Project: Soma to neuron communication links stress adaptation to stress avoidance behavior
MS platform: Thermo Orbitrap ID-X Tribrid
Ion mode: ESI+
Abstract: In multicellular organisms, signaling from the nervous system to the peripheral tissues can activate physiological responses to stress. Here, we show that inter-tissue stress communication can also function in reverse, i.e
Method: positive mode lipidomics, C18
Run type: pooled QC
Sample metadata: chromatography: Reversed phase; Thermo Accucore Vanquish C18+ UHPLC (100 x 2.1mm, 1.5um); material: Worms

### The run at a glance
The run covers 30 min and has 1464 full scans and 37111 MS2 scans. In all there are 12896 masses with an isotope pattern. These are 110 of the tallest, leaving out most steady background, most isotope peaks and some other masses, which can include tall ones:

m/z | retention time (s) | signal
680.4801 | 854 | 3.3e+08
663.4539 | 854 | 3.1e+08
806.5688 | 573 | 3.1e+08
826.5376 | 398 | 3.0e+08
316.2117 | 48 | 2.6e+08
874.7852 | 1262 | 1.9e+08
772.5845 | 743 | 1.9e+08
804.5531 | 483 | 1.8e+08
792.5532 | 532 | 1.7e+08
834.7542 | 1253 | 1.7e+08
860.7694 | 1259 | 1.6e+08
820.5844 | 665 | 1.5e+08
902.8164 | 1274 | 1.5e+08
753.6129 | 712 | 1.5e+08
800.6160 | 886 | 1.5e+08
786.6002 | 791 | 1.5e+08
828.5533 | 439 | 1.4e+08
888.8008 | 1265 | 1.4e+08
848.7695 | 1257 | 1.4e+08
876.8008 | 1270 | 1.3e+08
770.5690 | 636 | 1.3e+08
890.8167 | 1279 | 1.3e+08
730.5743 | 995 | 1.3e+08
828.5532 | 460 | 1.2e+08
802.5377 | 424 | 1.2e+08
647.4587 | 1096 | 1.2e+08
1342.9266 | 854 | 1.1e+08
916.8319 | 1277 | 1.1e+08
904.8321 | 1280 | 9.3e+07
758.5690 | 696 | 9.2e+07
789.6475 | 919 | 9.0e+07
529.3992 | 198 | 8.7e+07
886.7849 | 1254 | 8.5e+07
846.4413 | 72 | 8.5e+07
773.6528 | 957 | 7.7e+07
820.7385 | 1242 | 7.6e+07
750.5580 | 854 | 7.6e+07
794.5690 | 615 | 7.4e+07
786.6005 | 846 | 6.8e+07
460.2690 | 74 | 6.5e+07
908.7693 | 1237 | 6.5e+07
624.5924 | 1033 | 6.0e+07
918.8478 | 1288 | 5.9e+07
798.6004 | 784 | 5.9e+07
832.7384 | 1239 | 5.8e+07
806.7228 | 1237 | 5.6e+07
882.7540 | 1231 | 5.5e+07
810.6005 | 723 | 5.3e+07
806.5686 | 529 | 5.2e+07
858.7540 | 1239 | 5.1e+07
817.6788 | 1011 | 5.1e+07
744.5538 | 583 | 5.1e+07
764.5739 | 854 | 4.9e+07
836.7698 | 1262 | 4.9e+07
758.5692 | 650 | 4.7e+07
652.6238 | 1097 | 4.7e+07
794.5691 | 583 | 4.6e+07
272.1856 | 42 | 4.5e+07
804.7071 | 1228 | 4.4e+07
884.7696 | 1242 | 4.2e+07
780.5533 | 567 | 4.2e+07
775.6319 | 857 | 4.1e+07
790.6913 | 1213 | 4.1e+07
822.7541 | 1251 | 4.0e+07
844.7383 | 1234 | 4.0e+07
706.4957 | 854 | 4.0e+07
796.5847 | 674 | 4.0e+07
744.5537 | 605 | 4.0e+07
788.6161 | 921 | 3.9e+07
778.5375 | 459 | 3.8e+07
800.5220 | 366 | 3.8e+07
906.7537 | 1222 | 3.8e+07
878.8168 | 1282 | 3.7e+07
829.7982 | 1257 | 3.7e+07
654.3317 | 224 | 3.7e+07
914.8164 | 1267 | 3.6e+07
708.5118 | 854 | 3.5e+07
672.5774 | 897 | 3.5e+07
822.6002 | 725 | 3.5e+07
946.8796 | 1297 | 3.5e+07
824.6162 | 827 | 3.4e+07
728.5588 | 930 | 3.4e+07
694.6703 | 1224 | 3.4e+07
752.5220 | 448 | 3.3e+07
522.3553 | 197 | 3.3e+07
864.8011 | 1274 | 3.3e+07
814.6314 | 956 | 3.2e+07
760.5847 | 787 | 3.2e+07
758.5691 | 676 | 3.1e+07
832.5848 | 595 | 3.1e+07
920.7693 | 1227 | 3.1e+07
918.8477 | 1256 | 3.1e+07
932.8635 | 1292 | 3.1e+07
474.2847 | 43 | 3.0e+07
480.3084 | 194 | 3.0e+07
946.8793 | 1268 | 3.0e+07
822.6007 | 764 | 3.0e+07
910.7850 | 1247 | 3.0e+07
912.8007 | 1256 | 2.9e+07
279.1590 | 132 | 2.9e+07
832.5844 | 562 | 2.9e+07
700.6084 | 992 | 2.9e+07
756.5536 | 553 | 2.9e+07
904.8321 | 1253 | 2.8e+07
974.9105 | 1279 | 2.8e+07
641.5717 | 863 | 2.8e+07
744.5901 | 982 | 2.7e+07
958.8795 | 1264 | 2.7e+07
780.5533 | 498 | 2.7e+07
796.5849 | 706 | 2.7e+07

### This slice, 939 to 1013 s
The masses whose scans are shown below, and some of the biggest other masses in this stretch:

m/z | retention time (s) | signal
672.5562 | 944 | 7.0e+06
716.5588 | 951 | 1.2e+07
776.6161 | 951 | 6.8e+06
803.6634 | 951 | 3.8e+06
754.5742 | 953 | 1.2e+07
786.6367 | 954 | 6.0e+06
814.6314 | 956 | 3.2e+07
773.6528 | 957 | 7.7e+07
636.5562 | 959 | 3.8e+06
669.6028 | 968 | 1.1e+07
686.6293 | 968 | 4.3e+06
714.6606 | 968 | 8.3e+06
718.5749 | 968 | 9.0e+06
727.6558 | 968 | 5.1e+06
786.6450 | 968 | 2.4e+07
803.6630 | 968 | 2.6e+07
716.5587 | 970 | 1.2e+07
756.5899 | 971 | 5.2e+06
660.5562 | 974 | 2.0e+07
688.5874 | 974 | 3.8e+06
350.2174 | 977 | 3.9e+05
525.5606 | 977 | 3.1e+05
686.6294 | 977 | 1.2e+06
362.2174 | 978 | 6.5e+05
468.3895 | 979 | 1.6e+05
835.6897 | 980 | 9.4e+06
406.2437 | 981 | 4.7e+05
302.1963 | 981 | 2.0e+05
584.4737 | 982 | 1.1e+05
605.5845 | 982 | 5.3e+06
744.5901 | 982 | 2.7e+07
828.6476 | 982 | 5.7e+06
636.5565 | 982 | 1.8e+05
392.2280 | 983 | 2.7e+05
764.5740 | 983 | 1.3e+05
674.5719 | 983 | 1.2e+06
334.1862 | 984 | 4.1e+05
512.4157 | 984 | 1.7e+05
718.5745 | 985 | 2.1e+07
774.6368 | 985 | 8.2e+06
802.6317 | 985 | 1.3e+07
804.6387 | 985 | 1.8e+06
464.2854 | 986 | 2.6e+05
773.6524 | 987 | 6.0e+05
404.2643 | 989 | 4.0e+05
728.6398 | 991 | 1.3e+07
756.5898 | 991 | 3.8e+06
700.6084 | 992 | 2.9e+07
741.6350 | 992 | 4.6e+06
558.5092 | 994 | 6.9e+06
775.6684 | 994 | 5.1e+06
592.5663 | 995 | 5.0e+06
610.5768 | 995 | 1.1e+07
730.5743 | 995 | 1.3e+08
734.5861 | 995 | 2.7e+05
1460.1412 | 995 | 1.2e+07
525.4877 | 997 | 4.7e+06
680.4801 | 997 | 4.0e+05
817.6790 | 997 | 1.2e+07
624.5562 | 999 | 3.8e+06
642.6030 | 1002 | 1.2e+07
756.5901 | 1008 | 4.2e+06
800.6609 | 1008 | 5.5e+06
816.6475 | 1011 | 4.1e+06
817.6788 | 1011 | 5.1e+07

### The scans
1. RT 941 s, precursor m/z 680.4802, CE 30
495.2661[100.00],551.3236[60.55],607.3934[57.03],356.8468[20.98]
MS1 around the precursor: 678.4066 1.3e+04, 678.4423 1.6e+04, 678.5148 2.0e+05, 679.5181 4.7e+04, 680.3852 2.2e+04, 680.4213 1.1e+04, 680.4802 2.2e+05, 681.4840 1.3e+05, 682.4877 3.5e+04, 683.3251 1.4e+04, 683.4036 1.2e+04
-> Best ion formula, uncertain: C42H67NO4P+. A better scan would help confirm this.

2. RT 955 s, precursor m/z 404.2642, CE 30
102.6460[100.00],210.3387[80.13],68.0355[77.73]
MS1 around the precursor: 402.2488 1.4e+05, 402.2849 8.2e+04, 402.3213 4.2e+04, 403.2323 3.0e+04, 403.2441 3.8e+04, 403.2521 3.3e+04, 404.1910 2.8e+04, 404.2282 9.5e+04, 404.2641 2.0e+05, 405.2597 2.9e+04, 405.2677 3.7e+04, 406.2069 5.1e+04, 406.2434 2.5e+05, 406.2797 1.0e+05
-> Best ion formula, uncertain: C20H38NO7+. Another ion of the same compound would help confirm this. Some main peaks are unassigned, so the spectrum may be mixed.

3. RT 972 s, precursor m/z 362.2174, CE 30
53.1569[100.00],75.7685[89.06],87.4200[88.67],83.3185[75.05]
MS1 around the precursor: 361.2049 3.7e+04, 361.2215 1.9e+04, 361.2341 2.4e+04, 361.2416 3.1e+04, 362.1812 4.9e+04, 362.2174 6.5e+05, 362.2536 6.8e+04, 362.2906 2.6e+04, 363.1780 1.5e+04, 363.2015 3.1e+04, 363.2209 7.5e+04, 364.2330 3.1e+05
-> Composition C17H32NO7+; not identified further. A better scan would help confirm this. Some main peaks are unassigned, so the spectrum may be mixed.

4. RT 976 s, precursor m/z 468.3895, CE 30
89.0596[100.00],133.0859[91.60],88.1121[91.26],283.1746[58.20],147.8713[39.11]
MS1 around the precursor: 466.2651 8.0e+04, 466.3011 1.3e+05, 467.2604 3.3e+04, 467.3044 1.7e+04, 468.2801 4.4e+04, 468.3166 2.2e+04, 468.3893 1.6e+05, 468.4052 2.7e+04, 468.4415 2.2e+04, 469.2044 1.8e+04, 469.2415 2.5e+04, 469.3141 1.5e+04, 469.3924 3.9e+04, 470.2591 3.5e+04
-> Best ion formula, uncertain: C24H54NO7+. (p = 0.62)

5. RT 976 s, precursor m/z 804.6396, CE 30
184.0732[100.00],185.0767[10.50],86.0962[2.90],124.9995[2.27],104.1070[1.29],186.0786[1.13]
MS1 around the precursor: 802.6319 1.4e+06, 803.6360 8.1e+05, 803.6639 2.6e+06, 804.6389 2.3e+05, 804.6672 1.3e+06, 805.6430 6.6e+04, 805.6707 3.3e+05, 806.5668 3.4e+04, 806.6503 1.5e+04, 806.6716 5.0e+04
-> Best ion formula, uncertain: C45H89NO8P+. The selected precursor is its M+2 isotope peak. (p = 0.53) The spectrum may be mixed.

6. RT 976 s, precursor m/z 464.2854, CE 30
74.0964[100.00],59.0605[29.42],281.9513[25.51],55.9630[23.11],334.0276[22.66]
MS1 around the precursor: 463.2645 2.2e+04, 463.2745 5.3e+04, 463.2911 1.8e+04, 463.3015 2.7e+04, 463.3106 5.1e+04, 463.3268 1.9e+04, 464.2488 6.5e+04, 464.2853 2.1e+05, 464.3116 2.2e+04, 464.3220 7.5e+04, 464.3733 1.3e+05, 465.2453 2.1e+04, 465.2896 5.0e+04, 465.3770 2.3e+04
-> Best ion formula, uncertain: C22H42NO9+. Another ion of the same compound would help confirm this. Some main peaks are unassigned, so the spectrum may be mixed. The spectrum may be mixed.

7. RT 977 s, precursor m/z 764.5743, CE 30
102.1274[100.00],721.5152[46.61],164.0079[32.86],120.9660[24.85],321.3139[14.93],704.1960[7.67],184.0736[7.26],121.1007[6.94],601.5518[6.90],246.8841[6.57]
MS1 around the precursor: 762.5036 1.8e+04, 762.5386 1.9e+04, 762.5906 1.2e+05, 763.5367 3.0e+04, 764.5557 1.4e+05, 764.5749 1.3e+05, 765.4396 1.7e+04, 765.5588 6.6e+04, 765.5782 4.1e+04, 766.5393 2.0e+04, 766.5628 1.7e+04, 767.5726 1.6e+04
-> Fragments with one fitting formula: 121.1007 C9H13+, 102.1274 C6H16N+. The spectrum may be mixed.

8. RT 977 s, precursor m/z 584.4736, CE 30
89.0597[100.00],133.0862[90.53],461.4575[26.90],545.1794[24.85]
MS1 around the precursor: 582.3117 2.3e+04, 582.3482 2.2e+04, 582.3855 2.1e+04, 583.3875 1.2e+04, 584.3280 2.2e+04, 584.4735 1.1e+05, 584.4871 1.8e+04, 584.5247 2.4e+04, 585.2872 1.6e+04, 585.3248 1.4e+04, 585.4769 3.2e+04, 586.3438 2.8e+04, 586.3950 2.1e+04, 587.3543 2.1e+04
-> Ion C30H66NO9+, likely [M+NH4]+ of C30H62O9; structure open. (p = 0.71).
Candidates for C30H62O9 [M+NH4]+, with the chance of each: 0.30 CCCCCCCCCCCCCCOCCOCCOCCOCCOCCOCCOCCOCCO | 0.70 none of these

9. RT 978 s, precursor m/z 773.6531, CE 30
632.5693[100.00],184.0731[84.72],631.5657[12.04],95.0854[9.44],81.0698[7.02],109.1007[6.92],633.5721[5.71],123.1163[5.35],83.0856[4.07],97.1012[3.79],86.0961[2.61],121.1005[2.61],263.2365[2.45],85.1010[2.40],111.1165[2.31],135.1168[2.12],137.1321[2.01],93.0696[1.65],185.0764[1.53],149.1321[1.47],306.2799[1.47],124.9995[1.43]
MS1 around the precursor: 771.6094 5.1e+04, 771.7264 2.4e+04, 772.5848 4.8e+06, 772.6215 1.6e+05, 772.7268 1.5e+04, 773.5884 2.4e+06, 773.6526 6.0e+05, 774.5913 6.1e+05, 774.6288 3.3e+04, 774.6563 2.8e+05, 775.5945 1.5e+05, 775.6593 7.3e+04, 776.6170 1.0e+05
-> Composition C44H90N2O6P+; not identified further. The spectrum may be mixed.

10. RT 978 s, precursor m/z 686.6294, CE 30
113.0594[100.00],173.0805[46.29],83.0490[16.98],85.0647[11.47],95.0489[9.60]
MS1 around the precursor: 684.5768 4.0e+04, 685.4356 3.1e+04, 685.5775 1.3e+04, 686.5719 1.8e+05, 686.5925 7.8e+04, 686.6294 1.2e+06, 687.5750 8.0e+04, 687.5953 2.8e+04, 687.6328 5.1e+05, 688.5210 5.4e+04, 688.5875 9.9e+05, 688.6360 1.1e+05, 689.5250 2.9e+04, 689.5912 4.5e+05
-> Best ion formula, uncertain: C41H84NO6+. A better scan would help confirm this. (p = 0.72)

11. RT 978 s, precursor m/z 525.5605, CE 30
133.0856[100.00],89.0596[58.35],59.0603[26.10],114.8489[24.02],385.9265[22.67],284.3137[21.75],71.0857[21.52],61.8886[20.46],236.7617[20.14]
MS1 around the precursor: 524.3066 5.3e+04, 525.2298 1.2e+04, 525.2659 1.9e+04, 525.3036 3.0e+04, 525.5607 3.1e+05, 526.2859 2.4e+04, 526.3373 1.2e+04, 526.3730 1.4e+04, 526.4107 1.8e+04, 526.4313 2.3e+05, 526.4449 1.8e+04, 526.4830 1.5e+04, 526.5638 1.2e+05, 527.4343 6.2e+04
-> Fragments with one fitting formula: 133.0856 C6H13O3+, 89.0596 C4H9O2+, 71.0857 C5H11+, 59.0603 C2H7N2+. Possible markers: 133.0856 (polyethylene glycol unit), 89.0596 (polyethylene glycol unit).

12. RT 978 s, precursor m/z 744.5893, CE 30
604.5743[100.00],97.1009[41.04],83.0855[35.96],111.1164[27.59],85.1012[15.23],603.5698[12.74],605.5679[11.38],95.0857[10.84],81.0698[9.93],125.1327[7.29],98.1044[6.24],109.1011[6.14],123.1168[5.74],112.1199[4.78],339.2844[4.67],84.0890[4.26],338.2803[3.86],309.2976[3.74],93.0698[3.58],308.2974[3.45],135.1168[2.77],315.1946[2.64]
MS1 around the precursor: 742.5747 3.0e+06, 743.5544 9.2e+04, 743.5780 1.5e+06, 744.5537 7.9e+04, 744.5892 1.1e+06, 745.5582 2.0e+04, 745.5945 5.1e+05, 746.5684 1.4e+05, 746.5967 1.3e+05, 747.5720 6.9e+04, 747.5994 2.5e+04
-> Mass differences fit C2H8NO4P to 603.5698. Fragments: 97.1009 C7H13+, 83.0855 C6H11+. Best ion formula, uncertain: C42H83NO7P+. (p = 0.75)

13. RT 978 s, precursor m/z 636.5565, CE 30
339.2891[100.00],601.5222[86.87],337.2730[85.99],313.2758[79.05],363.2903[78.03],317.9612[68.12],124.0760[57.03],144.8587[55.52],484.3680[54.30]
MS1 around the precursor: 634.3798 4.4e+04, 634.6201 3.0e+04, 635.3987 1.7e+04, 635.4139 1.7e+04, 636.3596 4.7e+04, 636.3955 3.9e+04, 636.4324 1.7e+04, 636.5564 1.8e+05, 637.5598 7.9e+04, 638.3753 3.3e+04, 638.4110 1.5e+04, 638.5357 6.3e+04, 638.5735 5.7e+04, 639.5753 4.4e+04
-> Fragments: 339.2891 C21H39O3+, 337.2730 C21H37O3+. Best ion formula, uncertain: C39H74NO5+.

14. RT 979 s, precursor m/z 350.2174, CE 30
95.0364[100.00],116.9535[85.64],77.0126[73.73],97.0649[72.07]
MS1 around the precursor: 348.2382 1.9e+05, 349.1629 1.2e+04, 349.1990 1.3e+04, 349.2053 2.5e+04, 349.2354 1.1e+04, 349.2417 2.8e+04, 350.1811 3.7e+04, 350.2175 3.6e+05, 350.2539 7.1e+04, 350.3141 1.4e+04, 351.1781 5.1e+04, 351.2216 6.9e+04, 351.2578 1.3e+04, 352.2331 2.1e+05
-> Best ion formula, uncertain: C16H32NO7+. A better scan would help confirm this. (p = 0.83)

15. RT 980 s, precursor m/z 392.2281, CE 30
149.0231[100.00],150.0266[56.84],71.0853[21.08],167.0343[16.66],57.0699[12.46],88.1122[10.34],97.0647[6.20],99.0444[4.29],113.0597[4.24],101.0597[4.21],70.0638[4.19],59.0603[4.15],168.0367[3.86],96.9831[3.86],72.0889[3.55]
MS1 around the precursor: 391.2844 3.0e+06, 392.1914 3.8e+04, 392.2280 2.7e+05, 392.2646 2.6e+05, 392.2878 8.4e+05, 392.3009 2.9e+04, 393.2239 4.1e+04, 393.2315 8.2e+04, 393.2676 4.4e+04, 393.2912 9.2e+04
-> Best ion formula, uncertain: C18H34NO8+. This spectrum alone may not be enough to confirm it. (p = 0.72) The spectrum may be mixed.

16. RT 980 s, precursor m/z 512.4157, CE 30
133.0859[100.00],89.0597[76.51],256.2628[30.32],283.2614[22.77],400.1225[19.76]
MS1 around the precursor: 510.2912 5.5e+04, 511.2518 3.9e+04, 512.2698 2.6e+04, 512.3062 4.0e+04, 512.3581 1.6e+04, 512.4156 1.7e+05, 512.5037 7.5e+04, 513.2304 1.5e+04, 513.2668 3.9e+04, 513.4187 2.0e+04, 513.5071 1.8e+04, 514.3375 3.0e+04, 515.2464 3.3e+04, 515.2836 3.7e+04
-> Assigned product ions: 256.2628 C16H34NO+, 133.0859 C6H13O3+, 89.0597 C4H9O2+. Best ion formula, uncertain: C26H58NO8+. (p = 0.89) Class: Organooxygen compounds.

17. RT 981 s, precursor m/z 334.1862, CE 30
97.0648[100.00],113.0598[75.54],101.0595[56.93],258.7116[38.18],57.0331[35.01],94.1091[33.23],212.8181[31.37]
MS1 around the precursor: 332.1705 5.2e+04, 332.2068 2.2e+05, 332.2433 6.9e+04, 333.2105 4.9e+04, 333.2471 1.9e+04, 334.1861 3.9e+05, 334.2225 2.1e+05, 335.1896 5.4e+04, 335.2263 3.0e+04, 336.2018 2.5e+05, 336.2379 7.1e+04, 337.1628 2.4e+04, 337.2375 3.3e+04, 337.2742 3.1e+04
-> Best ion formula, uncertain: C15H28NO7+. (p = 0.65)

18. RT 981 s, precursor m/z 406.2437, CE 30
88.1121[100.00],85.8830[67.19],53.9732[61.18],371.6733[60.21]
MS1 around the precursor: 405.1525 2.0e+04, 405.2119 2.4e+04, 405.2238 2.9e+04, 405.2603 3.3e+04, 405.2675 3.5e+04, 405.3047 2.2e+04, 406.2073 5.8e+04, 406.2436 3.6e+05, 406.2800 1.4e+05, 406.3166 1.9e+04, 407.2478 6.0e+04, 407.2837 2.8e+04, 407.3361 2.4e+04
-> Best ion formula, uncertain: C19H36NO8+. A better scan would help confirm this. Some main peaks are unassigned, so the spectrum may be mixed.

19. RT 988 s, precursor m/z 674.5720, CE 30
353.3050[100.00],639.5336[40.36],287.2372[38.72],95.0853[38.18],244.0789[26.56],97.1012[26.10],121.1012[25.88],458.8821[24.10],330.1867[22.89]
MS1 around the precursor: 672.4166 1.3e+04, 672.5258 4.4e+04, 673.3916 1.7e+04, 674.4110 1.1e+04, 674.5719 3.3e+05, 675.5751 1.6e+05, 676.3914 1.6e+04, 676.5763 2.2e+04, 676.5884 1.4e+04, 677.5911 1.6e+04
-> Mass differences fit H2O + NH3 to 639.5336. Assigned ions: 639.5336 C42H71O4+, 353.3050 C22H41O3+, 287.2372 C20H31O+. Best ion formula, uncertain: C42H76NO5+.

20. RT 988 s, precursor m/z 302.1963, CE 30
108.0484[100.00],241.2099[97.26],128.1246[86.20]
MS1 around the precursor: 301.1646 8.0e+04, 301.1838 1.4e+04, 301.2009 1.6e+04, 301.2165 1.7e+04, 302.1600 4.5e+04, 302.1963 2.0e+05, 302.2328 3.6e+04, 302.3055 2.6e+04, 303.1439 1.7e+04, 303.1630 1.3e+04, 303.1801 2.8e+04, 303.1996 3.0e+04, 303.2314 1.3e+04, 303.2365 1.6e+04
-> Composition C15H28NO5+; not identified further. A better scan would help confirm this. Some main peaks are unassigned, so the spectrum may be mixed.

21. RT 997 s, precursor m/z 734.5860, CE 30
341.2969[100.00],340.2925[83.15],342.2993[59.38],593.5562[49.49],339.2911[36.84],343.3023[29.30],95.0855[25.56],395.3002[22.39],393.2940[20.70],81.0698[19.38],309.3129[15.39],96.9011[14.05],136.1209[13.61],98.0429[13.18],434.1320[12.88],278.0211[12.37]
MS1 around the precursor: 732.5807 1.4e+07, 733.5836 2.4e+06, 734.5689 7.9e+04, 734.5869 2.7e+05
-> Fragments with one fitting formula: 95.0855 C7H11+, 81.0698 C6H9+.

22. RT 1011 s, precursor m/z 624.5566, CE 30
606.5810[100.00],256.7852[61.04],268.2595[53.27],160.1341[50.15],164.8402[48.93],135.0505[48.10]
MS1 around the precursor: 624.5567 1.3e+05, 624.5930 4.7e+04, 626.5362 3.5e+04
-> Best ion formula, uncertain: C38H74NO5+. A better scan would help confirm this. Some main peaks are unassigned, so the spectrum may be mixed.

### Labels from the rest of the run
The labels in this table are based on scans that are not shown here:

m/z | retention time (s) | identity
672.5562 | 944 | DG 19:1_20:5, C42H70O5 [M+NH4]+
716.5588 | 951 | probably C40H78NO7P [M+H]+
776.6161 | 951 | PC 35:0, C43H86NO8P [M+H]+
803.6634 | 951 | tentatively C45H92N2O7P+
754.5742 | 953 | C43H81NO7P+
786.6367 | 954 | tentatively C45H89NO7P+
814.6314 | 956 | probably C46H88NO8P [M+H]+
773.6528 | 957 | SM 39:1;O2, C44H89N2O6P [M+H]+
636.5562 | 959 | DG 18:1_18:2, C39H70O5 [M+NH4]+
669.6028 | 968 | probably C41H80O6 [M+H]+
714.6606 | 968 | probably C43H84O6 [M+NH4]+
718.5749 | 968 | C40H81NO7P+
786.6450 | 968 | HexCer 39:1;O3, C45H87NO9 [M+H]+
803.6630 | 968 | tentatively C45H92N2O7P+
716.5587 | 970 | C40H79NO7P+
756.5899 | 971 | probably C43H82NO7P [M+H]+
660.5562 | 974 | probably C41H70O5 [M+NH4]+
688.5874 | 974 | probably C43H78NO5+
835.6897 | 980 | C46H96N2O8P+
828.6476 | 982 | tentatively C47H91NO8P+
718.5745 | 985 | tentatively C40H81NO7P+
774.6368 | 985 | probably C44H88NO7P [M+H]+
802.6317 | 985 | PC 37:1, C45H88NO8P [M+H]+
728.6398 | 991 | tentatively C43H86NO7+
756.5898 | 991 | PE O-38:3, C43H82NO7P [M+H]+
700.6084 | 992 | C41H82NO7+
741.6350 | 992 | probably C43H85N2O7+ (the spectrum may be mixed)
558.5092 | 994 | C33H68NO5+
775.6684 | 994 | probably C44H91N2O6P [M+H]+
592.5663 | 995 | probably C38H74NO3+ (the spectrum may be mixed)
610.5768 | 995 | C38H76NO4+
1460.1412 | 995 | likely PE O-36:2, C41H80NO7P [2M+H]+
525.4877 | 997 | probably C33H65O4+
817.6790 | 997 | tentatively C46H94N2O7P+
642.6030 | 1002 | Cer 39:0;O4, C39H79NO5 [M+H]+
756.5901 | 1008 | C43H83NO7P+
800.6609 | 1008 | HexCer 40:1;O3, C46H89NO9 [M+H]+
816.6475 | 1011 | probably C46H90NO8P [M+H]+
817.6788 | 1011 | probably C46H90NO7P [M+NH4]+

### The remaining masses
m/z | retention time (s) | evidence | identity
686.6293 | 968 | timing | probably [M+NH4]+ of the molecule that gives 669.6028 (C41H80O6)
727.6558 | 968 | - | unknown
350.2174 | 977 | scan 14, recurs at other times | tentatively C16H32NO7+ (perhaps background, or a peak's tail)
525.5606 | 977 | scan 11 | unknown
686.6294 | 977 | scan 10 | tentatively C41H84NO6+
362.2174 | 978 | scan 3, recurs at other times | probably C17H32NO7+ (the spectrum may be mixed) (perhaps background, or a peak's tail)
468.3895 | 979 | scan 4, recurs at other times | tentatively C24H54NO7+ (perhaps background, or a peak's tail)
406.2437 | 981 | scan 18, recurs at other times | tentatively C19H36NO8+ (the spectrum may be mixed) (perhaps background, or a peak's tail)
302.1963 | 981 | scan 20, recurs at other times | probably C15H28NO5+ (the spectrum may be mixed) (perhaps background, or a peak's tail)
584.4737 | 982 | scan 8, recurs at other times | probably C30H62O9 [M+NH4]+ (perhaps background, or a peak's tail)
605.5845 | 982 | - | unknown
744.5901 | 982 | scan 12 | tentatively C42H83NO7P+
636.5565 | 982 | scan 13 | tentatively C39H74NO5+
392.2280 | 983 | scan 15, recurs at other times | tentatively C18H34NO8+ (the spectrum may be mixed) (perhaps background, or a peak's tail)
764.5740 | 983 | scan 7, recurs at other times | unknown (perhaps background, or a peak's tail)
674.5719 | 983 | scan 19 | tentatively C42H76NO5+
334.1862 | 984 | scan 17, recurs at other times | tentatively C15H28NO7+ (perhaps background, or a peak's tail)
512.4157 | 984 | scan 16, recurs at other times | tentatively C26H58NO8+ (perhaps background, or a peak's tail)
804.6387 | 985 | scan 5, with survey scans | probably an isotope peak of 802.6317
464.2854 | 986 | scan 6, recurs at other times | tentatively C22H42NO9+ (the spectrum may be mixed) (perhaps background, or a peak's tail)
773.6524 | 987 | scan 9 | probably C44H90N2O6P+ (the spectrum may be mixed)
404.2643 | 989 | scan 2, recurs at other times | tentatively C20H38NO7+ (the spectrum may be mixed) (perhaps background, or a peak's tail)
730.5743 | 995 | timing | probably [M+H]+ of the molecule that gives 1460.1412 (likely PE O-36:2)
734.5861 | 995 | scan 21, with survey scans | probably an isotope peak of 730.5743
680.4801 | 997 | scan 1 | tentatively C42H67NO4P+
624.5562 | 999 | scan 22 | tentatively C38H74NO5+ (the spectrum may be mixed)

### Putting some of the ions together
- At 968 s, 2 masses probably come from one molecule, C41H80O6: 669.6028 [M+H]+ and 686.6293 [M+NH4]+.
- At 995 s, 2 masses probably come from one molecule, likely PE O-36:2 (C41H80NO7P): 1460.1412 [2M+H]+ and 730.5743 [M+H]+.